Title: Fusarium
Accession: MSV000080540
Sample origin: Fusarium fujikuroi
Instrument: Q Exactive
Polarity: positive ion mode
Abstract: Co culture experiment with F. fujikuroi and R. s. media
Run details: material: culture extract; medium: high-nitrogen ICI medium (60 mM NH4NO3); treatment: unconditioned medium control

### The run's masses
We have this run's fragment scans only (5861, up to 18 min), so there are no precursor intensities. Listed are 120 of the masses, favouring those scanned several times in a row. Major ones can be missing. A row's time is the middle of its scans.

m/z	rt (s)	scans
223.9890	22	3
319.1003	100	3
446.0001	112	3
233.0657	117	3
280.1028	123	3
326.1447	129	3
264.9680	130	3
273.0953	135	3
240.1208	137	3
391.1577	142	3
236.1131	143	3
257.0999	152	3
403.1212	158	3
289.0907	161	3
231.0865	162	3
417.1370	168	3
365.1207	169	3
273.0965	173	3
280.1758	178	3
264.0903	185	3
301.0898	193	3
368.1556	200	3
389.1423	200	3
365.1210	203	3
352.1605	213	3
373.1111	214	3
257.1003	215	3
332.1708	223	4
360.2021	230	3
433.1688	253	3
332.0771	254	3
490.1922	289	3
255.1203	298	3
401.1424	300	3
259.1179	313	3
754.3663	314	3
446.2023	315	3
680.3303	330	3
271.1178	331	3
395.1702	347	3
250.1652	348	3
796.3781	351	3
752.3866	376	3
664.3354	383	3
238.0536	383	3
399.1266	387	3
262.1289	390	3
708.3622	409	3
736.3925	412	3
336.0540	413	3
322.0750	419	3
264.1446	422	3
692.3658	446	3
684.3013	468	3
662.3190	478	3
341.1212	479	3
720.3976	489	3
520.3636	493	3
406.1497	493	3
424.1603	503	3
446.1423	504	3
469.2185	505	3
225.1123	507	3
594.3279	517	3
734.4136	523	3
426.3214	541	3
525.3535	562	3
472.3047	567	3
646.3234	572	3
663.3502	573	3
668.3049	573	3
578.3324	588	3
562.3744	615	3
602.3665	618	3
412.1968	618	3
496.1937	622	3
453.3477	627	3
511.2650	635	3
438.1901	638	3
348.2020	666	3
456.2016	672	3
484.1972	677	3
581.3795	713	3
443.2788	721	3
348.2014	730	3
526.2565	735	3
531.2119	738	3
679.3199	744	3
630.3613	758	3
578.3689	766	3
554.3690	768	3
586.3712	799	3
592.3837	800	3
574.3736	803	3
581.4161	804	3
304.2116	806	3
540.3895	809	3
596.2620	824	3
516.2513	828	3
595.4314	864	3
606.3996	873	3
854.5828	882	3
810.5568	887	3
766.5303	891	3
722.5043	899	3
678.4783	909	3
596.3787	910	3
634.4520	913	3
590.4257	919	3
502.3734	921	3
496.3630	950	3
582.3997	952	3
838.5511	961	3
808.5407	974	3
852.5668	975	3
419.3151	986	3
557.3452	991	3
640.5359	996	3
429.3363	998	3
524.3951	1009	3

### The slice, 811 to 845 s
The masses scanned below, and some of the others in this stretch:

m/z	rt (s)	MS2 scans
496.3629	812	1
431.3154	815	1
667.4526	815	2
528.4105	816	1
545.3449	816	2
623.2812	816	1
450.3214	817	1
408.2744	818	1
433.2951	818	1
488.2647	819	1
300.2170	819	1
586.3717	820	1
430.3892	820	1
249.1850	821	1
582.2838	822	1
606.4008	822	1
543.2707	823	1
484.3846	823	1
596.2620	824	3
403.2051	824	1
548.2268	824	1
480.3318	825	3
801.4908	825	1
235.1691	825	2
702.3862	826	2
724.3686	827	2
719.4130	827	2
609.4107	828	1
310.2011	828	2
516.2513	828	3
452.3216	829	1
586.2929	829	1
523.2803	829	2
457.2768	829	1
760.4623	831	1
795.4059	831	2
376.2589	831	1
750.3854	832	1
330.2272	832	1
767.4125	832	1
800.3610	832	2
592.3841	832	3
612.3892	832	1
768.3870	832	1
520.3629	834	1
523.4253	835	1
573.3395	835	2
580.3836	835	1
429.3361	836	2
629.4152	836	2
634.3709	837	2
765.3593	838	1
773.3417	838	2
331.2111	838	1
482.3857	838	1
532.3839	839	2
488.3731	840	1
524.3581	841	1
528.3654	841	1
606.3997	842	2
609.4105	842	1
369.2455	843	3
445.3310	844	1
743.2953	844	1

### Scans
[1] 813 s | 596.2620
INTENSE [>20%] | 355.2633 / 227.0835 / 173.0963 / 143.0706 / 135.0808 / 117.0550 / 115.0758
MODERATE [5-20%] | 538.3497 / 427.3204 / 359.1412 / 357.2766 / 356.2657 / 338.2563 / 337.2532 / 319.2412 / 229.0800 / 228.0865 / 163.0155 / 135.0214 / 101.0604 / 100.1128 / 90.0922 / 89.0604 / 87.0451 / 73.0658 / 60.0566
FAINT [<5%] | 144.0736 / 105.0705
C30H43ClNO9+; most likely C30H39ClO9 as [M+NH4]+. No structure assigned.
Peak assignments:
  73.0658 = C4H9O+
  87.0451 = C4H7O2+
  89.0604 = C4H9O2+
  101.0604 = C5H9O2+
  115.0758 = C6H11O2+
  117.0550 = C5H9O3+
  135.0214 = C5H8ClO2+
  135.0808 = C9H11O+
  163.0155 = C6H8ClO3+
  173.0963 = C12H13O+
  227.0835 = C12H16ClO2+
  319.2412 = C18H36ClO2+
  337.2532 = C24H33O+
  355.2633 = C24H35O2+
  359.1412 = C21H24ClO3+
  427.3204 = C28H43O3+

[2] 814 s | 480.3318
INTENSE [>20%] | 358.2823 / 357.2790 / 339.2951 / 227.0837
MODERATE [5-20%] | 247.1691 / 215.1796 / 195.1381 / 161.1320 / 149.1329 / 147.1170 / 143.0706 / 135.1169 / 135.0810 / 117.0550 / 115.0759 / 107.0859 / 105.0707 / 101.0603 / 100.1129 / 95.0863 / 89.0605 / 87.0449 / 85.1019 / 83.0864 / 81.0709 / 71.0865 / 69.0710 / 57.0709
Ion formula probably C27H46NO6+.
Peak assignments:
  57.0709 = C4H9+
  69.0710 = C5H9+
  71.0865 = C5H11+
  81.0709 = C6H9+
  83.0864 = C6H11+
  85.1019 = C6H13+
  87.0449 = C4H7O2+
  95.0863 = C7H11+
  101.0603 = C5H9O2+
  105.0707 = C8H9+
  107.0859 = C8H11+
  115.0759 = C6H11O2+
  117.0550 = C5H9O3+
  135.0810 = C9H11O+
  135.1169 = C10H15+
  147.1170 = C11H15+
  149.1329 = C11H17+
  161.1320 = C12H17+
  195.1381 = C12H19O2+
  215.1796 = C16H23+
  247.1691 = C16H23O2+
  357.2790 = C24H37O2+

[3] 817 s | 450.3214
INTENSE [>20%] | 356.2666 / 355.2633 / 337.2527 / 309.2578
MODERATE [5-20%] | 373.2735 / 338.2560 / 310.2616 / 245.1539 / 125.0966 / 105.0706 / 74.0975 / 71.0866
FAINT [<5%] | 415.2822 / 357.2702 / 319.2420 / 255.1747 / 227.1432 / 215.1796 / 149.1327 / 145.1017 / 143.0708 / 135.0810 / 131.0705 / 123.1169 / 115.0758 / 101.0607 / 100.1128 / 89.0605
Tentatively CC(=O)OC1CCC2(C)C(CCC3C2CC(=O)C2(C)C(C(C)CCC(=O)O)CCC32)C1 (C26H40O5, [M+NH4]+).
Peak assignments:
  71.0866 = C5H11+
  105.0706 = C8H9+
  115.0758 = C6H11O2+
  125.0966 = C8H13O+
  227.1432 = C16H19O+
  245.1539 = C16H21O2+
  309.2578 = C23H33+
  337.2527 = C24H33O+
  355.2633 = C24H35O2+
  373.2735 = C24H37O3+
Ranked candidates for C26H40O5 [M+NH4]+:
  CC(=O)OC1CCC2(C)C(CCC3C2CC(=O)C2(C)C(C(C)CCC(=O)O)CCC32)C1, p=54%
  CC(=O)OC1CCC2(C)C(CC(=O)C3C2CCC2(C)C(C(C)CCC(=O)O)CCC32)C1, p=3%
  none of these, p=43%

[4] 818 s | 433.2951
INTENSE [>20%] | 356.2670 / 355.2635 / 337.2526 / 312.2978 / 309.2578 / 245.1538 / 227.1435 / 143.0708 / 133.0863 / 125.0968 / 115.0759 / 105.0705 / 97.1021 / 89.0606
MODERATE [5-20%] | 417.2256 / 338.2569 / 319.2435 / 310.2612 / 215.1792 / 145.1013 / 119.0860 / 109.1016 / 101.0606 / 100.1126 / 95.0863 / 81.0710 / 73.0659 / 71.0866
Appears at about the same time as scan 3, and the two masses fit one molecule, C26H40O5, as [M+NH4]+ there and [M+H]+ here. That would make the ion C26H41O5+.
Peak assignments:
  71.0866 = C5H11+
  73.0659 = C4H9O+
  81.0710 = C6H9+
  95.0863 = C7H11+
  97.1021 = C7H13+
  101.0606 = C5H9O2+
  105.0705 = C8H9+
  109.1016 = C8H13+
  115.0759 = C6H11O2+
  119.0860 = C9H11+
  125.0968 = C8H13O+
  145.1013 = C11H13+
  215.1792 = C16H23+
  227.1435 = C16H19O+
  245.1538 = C16H21O2+
  309.2578 = C23H33+
  319.2435 = C24H31+
  337.2526 = C24H33O+
  355.2635 = C24H35O2+

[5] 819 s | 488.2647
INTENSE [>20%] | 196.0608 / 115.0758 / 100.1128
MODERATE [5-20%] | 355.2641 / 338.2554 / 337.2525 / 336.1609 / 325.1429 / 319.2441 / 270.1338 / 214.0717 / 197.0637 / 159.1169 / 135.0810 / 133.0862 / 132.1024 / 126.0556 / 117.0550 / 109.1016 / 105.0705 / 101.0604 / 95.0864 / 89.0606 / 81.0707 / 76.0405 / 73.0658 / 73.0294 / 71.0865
Ion formula probably C27H38NO7+. This scan alone may not settle the call.
Peak assignments:
  71.0865 = C5H11+
  73.0294 = C3H5O2+
  73.0658 = C4H9O+
  76.0405 = C2H6NO2+
  81.0707 = C6H9+
  95.0864 = C7H11+
  100.1128 = C6H14N+
  101.0604 = C5H9O2+
  105.0705 = C8H9+
  109.1016 = C8H13+
  115.0758 = C6H11O2+
  117.0550 = C5H9O3+
  126.0556 = C6H8NO2+
  132.1024 = C6H14NO2+
  135.0810 = C9H11O+
  159.1169 = C12H15+
  196.0608 = C9H10NO4+
  214.0717 = C9H12NO5+
  270.1338 = C13H20NO5+
  319.2441 = C24H31+
  325.1429 = C20H21O4+
  337.2525 = C24H33O+
  355.2641 = C24H35O2+

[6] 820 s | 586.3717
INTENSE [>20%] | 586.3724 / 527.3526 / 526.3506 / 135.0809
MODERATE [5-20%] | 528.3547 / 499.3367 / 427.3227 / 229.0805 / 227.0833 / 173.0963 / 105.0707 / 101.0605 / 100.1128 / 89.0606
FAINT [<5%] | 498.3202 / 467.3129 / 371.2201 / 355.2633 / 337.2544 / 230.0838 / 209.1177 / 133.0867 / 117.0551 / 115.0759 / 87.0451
Ion formula probably C32H53NNaO7+. Another ion of the same compound would help confirm this.
Peak assignments:
  100.1128 = C6H14N+
  101.0605 = C5H9O2+
  105.0707 = C8H9+
  115.0759 = C6H11O2+
  117.0551 = C5H9O3+
  135.0809 = C9H11O+
  173.0963 = C12H13O+
  209.1177 = C12H17O3+
  337.2544 = C24H33O+
  427.3227 = C28H43O3+
  526.3506 = C30H49NNaO5+
  586.3724 = C32H53NNaO7+ precursor

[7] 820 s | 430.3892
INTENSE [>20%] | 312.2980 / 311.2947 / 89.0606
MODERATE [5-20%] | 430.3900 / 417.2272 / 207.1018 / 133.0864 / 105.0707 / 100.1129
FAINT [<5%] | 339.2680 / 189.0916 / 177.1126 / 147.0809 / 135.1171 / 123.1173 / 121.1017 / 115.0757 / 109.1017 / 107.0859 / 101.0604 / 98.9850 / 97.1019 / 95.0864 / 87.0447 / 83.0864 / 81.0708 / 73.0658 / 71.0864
Fragments with one fitting formula: 133.0864 C6H13O3+, 105.0707 C8H9+, 100.1129 C6H14N+, 89.0606 C4H9O2+.

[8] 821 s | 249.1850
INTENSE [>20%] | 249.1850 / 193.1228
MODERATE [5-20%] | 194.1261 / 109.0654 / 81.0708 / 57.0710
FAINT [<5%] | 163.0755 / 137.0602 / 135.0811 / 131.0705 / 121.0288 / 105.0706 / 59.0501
[M+H]+ of C16H24O2, probably 3',5'-Bis(tert-butyl)-4'-hydroxyacetophenone, CC(=O)c1cc(C(C)(C)C)c(O)c(C(C)(C)C)c1.
Peak assignments:
  81.0708 = C6H9+
  105.0706 = C8H9+
  109.0654 = C7H9O+
  121.0288 = C7H5O2+
  137.0602 = C8H9O2+
  193.1228 = C12H17O2+ (piece *c1cc(C(C)=O)cc(C(C)(C)C)c1O)
  249.1850 = C16H25O2+ precursor
Ranked candidates for C16H24O2 [M+H]+:
  3',5'-Bis(tert-butyl)-4'-hydroxyacetophenone, CC(=O)c1cc(C(C)(C)C)c(O)c(C(C)(C)C)c1, p=79%
  1-(3,5-dibutyl-4-hydroxyphenyl)ethanone, CCCCc1cc(C(C)=O)cc(CCCC)c1O, p=4%
  none of these, p=17%

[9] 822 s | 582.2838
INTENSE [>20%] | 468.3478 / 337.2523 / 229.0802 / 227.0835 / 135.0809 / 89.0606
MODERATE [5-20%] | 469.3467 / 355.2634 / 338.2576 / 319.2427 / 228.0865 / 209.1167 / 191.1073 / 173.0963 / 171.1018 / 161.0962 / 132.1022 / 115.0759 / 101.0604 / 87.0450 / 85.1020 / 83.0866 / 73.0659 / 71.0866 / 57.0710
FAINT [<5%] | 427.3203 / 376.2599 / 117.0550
Fragments with one fitting formula: 135.0809 C9H11O+, 132.1022 C6H14NO2+, 115.0759 C6H11O2+, 101.0604 C5H9O2+, 89.0606 C4H9O2+, 87.0450 C4H7O2+, 85.1020 C6H13+, 83.0866 C6H11+.

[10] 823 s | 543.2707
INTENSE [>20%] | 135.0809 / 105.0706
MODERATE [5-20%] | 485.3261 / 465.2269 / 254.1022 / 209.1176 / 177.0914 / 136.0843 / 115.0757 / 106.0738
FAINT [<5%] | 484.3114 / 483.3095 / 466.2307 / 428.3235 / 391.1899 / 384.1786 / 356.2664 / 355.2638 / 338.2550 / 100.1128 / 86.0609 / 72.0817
Fragments with one fitting formula: 135.0809 C9H11O+, 115.0757 C6H11O2+, 105.0706 C8H9+.

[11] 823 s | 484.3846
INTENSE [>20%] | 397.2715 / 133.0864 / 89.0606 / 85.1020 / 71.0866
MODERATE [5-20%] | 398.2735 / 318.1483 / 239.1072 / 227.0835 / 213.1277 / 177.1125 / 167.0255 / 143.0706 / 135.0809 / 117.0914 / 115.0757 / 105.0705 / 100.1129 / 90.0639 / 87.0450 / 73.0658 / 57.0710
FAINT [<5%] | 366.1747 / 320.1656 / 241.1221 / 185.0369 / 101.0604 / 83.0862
[M+NH4]+ of C24H50O8; a weak lead is CCCCCCCCCCOCCOCCOCCOCCOCCOCCOCCO or something close to it.
Peak assignments:
  57.0710 = C4H9+
  71.0866 = C5H11+
  73.0658 = C4H9O+
  83.0862 = C6H11+
  85.1020 = C6H13+
  87.0450 = C4H7O2+
  89.0606 = C4H9O2+
  101.0604 = C5H9O2+
  105.0705 = C8H9+
  115.0757 = C6H11O2+
  117.0914 = C6H13O2+
  133.0864 = C6H13O3+
  135.0809 = C9H11O+
  177.1125 = C8H17O4+
  213.1277 = C15H17O+
Ranked candidates for C24H50O8 [M+NH4]+:
  CCCCCCCCCCOCCOCCOCCOCCOCCOCCOCCO, p=41%
  none of these, p=59%

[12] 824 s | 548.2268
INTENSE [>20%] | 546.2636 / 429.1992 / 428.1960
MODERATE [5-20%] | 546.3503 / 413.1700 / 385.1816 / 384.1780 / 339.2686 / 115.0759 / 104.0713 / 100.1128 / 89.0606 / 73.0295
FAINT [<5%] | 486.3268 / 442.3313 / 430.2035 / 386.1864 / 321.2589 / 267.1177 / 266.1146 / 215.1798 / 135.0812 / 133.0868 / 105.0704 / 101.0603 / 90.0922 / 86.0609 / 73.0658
Fragments with one fitting formula: 115.0759 C6H11O2+, 104.0713 C4H10NO2+, 100.1128 C6H14N+, 89.0606 C4H9O2+.

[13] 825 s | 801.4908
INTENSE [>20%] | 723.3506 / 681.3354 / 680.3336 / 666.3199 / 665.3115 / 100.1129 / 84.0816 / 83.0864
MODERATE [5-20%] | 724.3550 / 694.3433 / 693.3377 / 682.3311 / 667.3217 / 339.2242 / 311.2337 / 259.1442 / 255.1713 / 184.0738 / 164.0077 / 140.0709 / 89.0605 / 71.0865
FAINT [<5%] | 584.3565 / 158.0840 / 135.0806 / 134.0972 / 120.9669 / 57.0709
Fragments with one fitting formula: 140.0709 C7H10NO2+, 100.1129 C6H14N+, 89.0605 C4H9O2+, 84.0816 C5H10N+, 83.0864 C6H11+, 71.0865 C5H11+.

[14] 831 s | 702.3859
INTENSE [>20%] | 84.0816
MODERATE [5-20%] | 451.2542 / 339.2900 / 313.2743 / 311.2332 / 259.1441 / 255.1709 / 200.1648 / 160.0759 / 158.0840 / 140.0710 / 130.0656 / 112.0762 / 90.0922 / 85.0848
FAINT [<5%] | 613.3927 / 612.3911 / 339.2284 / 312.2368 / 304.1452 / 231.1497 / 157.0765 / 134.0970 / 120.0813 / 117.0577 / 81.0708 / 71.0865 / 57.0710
Ion formula probably C39H52N5O7+.
Peak assignments:
  84.0816 = C5H10N+
  90.0922 = C4H12NO+
  112.0762 = C6H10NO+
  120.0813 = C8H10N+
  130.0656 = C9H8N+
  140.0710 = C7H10NO2+
  160.0759 = C10H10NO+
  200.1648 = C11H22NO2+
  231.1497 = C14H19N2O+
  255.1709 = C13H23N2O3+
  259.1441 = C15H19N2O2+
  304.1452 = C19H18N3O+
  311.2332 = C17H31N2O3+
  313.2743 = C19H37O3+
  339.2284 = C18H31N2O4+
  339.2900 = C21H39O3+
  451.2542 = C22H35N4O6+

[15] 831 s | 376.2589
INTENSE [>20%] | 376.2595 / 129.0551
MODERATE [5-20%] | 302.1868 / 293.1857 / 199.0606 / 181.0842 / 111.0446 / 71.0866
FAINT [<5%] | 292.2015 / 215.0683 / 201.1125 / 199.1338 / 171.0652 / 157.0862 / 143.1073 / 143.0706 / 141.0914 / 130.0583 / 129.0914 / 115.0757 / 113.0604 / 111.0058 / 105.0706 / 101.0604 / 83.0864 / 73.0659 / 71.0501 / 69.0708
C21H34N3O3+; most likely C21H33N3O3 as [M+H]+. No structure assigned.
Peak assignments:
  69.0708 = C5H9+
  71.0501 = C4H7O+
  71.0866 = C5H11+
  73.0659 = C4H9O+
  83.0864 = C6H11+
  101.0604 = C5H9O2+
  105.0706 = C8H9+
  111.0058 = C3HN3O2+•
  111.0446 = C6H7O2+
  113.0604 = C6H9O2+
  115.0757 = C6H11O2+
  129.0551 = C6H9O3+
  129.0914 = C7H13O2+
  141.0914 = C8H13O2+
  143.1073 = C8H15O2+
  157.0862 = C8H13O3+
  181.0842 = C8H11N3O2+•
  199.1338 = C11H19O3+
  292.2015 = C16H26N3O2+
  293.1857 = C16H25N2O3+
  302.1868 = C17H24N3O2+
  376.2595 = C21H34N3O3+ precursor
Ranked candidates for C21H33N3O3 [M+H]+:
  CC(C)(C)C(=O)Nc1cc(NC(=O)C(C)(C)C)cc(NC(=O)C(C)(C)C)c1, p=13%
  none of these, p=87%

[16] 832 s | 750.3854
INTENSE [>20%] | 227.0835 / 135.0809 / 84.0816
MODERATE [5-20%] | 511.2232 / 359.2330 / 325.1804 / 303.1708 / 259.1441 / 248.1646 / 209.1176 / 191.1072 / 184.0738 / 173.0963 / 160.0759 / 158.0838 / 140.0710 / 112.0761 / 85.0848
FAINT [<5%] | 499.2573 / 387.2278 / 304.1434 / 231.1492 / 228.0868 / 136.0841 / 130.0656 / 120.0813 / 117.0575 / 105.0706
Ion formula probably C43H52N5O7+.
Peak assignments:
  84.0816 = C5H10N+
  112.0761 = C6H10NO+
  120.0813 = C8H10N+
  130.0656 = C9H8N+
  135.0809 = C9H11O+
  140.0710 = C7H10NO2+
  160.0759 = C10H10NO+
  173.0963 = C12H13O+
  191.1072 = C12H15O2+
  209.1176 = C12H17O3+
  231.1492 = C14H19N2O+
  248.1646 = C15H22NO2+
  259.1441 = C15H19N2O2+
  303.1708 = C17H23N2O3+
  325.1804 = C21H25O3+
  359.2330 = C21H31N2O3+
  499.2573 = C26H35N4O6+
  511.2232 = C31H31N2O5+

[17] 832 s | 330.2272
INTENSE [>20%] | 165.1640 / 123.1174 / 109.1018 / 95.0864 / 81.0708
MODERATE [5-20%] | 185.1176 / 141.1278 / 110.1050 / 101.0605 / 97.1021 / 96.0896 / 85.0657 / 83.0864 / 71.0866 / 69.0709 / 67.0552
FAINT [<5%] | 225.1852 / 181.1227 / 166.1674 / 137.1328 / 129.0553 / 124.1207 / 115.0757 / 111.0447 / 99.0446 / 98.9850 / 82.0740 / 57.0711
C17H32NO5+; most likely C17H28O5 as [M+NH4]+. No structure assigned.
Peak assignments:
  67.0552 = C5H7+
  69.0709 = C5H9+
  71.0866 = C5H11+
  81.0708 = C6H9+
  83.0864 = C6H11+
  85.0657 = C5H9O+
  95.0864 = C7H11+
  97.1021 = C7H13+
  101.0605 = C5H9O2+
  109.1018 = C8H13+
  111.0447 = C6H7O2+
  123.1174 = C9H15+
  141.1278 = C9H17O+
  165.1640 = C12H21+
  181.1227 = C11H17O2+
  185.1176 = C10H17O3+

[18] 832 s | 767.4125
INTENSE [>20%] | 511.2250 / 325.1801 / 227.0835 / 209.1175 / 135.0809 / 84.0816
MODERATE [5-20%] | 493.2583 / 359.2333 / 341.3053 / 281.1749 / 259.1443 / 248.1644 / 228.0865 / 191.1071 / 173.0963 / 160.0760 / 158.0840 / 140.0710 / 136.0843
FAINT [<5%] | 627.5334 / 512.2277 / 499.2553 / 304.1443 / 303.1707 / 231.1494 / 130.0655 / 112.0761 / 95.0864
Ion formula probably C43H55N6O7+.
Peak assignments:
  84.0816 = C5H10N+
  135.0809 = C9H11O+
  140.0710 = C7H10NO2+
  160.0760 = C10H10NO+
  173.0963 = C12H13O+
  191.1071 = C12H15O2+
  209.1175 = C12H17O3+
  248.1644 = C15H22NO2+
  259.1443 = C15H19N2O2+
  281.1749 = C16H25O4+
  303.1707 = C17H23N2O3+
  325.1801 = C21H25O3+
  341.3053 = C21H41O3+
  359.2333 = C21H31N2O3+
  511.2250 = C31H31N2O5+

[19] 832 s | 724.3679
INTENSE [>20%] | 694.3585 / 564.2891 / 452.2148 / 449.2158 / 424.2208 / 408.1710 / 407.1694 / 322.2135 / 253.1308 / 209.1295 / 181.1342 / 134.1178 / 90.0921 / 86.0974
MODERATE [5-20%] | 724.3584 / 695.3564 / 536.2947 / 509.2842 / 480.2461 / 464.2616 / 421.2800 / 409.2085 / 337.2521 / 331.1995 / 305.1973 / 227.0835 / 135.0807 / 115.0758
Precursor loses CH2O to 694.3585. Fragments with one fitting formula: 135.0807 C9H11O+, 134.1178 C6H16NO2+, 115.0758 C6H11O2+, 90.0921 C4H12NO+, 86.0974 C5H12N+.

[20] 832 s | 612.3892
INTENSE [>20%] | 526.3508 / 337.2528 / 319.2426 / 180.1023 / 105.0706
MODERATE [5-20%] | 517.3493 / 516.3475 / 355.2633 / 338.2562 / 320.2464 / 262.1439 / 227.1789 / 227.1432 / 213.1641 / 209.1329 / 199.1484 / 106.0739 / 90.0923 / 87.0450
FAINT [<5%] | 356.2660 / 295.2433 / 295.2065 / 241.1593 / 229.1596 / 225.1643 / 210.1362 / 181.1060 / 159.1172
C36H54NO7+; most likely C36H53NO7 as [M+H]+. No structure assigned.
Peak assignments:
  87.0450 = C4H7O2+
  90.0923 = C4H12NO+
  105.0706 = C8H9+
  180.1023 = C10H14NO2+
  199.1484 = C15H19+
  209.1329 = C16H17+
  213.1641 = C16H21+
  225.1643 = C17H21+
  227.1432 = C16H19O+
  227.1789 = C17H23+
  229.1596 = C16H21O+
  262.1439 = C15H20NO3+
  319.2426 = C24H31+
  337.2528 = C24H33O+
  355.2633 = C24H35O2+
  516.3475 = C34H46NO3+

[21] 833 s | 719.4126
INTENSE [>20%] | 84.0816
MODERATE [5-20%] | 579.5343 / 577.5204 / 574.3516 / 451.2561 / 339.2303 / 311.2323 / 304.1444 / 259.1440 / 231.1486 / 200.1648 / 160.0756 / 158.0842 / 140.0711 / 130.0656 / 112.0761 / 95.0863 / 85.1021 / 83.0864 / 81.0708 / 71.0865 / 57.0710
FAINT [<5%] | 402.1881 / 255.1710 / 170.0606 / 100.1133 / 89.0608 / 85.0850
Ion formula probably C39H55N6O7+.
Peak assignments:
  57.0710 = C4H9+
  71.0865 = C5H11+
  81.0708 = C6H9+
  83.0864 = C6H11+
  84.0816 = C5H10N+
  85.1021 = C6H13+
  95.0863 = C7H11+
  100.1133 = C6H14N+
  112.0761 = C6H10NO+
  130.0656 = C9H8N+
  140.0711 = C7H10NO2+
  158.0842 = C10H10N2+•
  160.0756 = C10H10NO+
  170.0606 = C11H8NO+
  200.1648 = C11H22NO2+
  255.1710 = C13H23N2O3+
  259.1440 = C15H19N2O2+
  304.1444 = C19H18N3O+
  451.2561 = C22H35N4O6+

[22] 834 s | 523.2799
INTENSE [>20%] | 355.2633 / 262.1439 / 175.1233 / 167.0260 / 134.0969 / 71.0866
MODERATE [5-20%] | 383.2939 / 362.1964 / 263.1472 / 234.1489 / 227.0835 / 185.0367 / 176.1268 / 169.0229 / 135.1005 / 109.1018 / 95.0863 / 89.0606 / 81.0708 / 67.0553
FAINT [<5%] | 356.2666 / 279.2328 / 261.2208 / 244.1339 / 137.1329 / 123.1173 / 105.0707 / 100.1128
Ion formula probably C30H39N2O6+.
Peak assignments:
  67.0553 = C5H7+
  71.0866 = C5H11+
  81.0708 = C6H9+
  95.0863 = C7H11+
  109.1018 = C8H13+
  123.1173 = C9H15+
  134.0969 = C9H12N+
  175.1233 = C11H15N2+
  234.1489 = C14H20NO2+
  262.1439 = C15H20NO3+
  355.2633 = C24H35O2+
  362.1964 = C20H28NO5+

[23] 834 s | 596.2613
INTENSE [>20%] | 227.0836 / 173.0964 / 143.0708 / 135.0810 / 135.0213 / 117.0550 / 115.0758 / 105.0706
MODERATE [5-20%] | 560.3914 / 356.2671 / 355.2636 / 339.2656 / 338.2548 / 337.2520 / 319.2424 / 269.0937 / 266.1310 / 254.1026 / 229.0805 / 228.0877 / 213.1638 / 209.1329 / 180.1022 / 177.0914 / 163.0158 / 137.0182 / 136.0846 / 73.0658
C30H43ClNO9+; most likely C30H39ClO9 as [M+NH4]+. No structure assigned. Likely class: Benzene and substituted derivatives.
Peak assignments:
  73.0658 = C4H9O+
  105.0706 = C8H9+
  115.0758 = C6H11O2+
  117.0550 = C5H9O3+
  135.0213 = C5H8ClO2+
  135.0810 = C9H11O+
  163.0158 = C6H8ClO3+
  173.0964 = C12H13O+
  177.0914 = C11H13O2+
  180.1022 = C10H14NO2+
  209.1329 = C16H17+
  213.1638 = C16H21+
  227.0836 = C12H16ClO2+
  254.1026 = C12H16NO5+
  266.1310 = C15H21ClNO+
  269.0937 = C14H18ClO3+
  319.2424 = C24H31+
  355.2636 = C24H35O2+

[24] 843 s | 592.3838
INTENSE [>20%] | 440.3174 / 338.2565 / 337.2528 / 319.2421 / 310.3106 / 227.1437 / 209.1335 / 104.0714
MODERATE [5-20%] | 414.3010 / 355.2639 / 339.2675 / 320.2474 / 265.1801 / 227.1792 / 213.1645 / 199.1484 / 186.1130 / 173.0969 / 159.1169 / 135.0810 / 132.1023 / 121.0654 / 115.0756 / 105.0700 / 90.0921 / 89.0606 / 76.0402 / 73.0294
C33H54NO8+; most likely C33H53NO8 as [M+H]+. No structure assigned. This scan alone may not settle the call.
Peak assignments:
  73.0294 = C3H5O2+
  76.0402 = C2H6NO2+
  90.0921 = C4H12NO+
  104.0714 = C4H10NO2+
  105.0700 = C8H9+
  115.0756 = C6H11O2+
  121.0654 = C8H9O+
  132.1023 = C6H14NO2+
  135.0810 = C9H11O+
  159.1169 = C12H15+
  173.0969 = C12H13O+
  186.1130 = C9H16NO3+
  199.1484 = C15H19+
  209.1335 = C16H17+
  213.1645 = C16H21+
  227.1437 = C16H19O+
  227.1792 = C17H23+
  265.1801 = C16H25O3+
  310.3106 = C20H40NO+
  319.2421 = C24H31+
  337.2528 = C24H33O+
  339.2675 = C24H35O+
  355.2639 = C24H35O2+
  414.3010 = C26H40NO3+
  440.3174 = C28H42NO3+

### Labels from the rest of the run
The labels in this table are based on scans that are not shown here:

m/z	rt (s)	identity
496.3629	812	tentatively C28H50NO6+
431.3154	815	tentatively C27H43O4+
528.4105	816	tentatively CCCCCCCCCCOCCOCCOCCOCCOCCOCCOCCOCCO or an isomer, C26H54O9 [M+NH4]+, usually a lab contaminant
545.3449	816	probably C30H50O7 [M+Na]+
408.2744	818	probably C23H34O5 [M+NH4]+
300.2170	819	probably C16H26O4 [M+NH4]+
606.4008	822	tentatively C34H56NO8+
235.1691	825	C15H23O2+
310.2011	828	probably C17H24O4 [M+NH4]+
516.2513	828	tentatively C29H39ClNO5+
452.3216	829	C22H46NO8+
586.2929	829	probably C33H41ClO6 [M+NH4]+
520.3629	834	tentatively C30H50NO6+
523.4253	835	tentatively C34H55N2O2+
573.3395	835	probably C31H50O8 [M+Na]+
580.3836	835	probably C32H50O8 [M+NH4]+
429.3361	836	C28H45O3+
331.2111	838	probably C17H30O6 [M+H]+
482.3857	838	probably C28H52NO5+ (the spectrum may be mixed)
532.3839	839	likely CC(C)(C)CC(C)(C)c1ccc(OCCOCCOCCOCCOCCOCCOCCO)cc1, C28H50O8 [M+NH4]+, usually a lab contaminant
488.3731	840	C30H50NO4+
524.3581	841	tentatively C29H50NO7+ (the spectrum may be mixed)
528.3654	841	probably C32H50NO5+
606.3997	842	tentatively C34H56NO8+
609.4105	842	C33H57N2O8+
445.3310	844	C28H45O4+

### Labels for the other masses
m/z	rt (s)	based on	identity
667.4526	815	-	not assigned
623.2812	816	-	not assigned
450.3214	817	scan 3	tentatively CC(=O)OC1CCC2(C)C(CCC3C2CC(=O)C2(C)C(C(C)CCC(=O)O)CCC32)C1, C26H40O5 [M+NH4]+
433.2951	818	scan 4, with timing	probably [M+H]+ of the molecule that gives 450.3214 (C26H40O5)
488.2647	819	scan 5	tentatively C27H38NO7+
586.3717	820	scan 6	tentatively C32H53NNaO7+
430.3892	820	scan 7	not assigned
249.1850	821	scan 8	likely 3',5'-Bis(tert-butyl)-4'-hydroxyacetophenone, C16H24O2 [M+H]+, usually a lab contaminant
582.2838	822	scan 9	not assigned
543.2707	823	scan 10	not assigned
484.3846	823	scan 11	tentatively CCCCCCCCCCOCCOCCOCCOCCOCCOCCOCCO or an isomer, C24H50O8 [M+NH4]+, usually a lab contaminant
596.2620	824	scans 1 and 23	probably C30H39ClO9 [M+NH4]+
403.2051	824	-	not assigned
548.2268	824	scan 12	not assigned
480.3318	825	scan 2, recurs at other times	tentatively C27H46NO6+ (perhaps background, or a peak's tail)
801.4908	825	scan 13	not assigned
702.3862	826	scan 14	tentatively C39H52N5O7+
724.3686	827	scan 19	not assigned
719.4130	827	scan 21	tentatively C39H55N6O7+
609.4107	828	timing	probably [M+NH4]+ of the molecule that gives 592.3841 (C33H53NO8)
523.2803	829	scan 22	tentatively C30H39N2O6+
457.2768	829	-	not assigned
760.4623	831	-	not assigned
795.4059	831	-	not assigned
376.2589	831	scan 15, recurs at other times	probably C21H33N3O3 [M+H]+ (perhaps background, or a peak's tail)
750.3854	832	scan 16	tentatively C43H52N5O7+
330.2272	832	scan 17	probably C17H28O5 [M+NH4]+
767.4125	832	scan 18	tentatively C43H55N6O7+
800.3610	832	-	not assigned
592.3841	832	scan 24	probably C33H53NO8 [M+H]+
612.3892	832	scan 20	probably C36H53NO7 [M+H]+
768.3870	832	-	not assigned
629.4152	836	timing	probably [M+NH4]+ of the molecule that gives 612.3892 (C36H53NO7)
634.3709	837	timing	probably [M+Na]+ of the molecule that gives 612.3892 (C36H53NO7)
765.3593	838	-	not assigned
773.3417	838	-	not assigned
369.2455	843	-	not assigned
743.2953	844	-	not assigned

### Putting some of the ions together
- At 817 s, 2 masses probably come from one molecule, tentatively CC(=O)OC1CCC2(C)C(CCC3C2CC(=O)C2(C)C(C(C)CCC(=O)O)CCC32)C1 (C26H40O5): 450.3214 [M+NH4]+ and 433.2951 [M+H]+.
- At 832 s, 2 masses probably come from one molecule, C33H53NO8: 592.3841 [M+H]+ and 609.4107 [M+NH4]+.
- At 832 s, 3 masses probably come from one molecule, C36H53NO7: 612.3892 [M+H]+, 634.3709 [M+Na]+ and 629.4152 [M+NH4]+.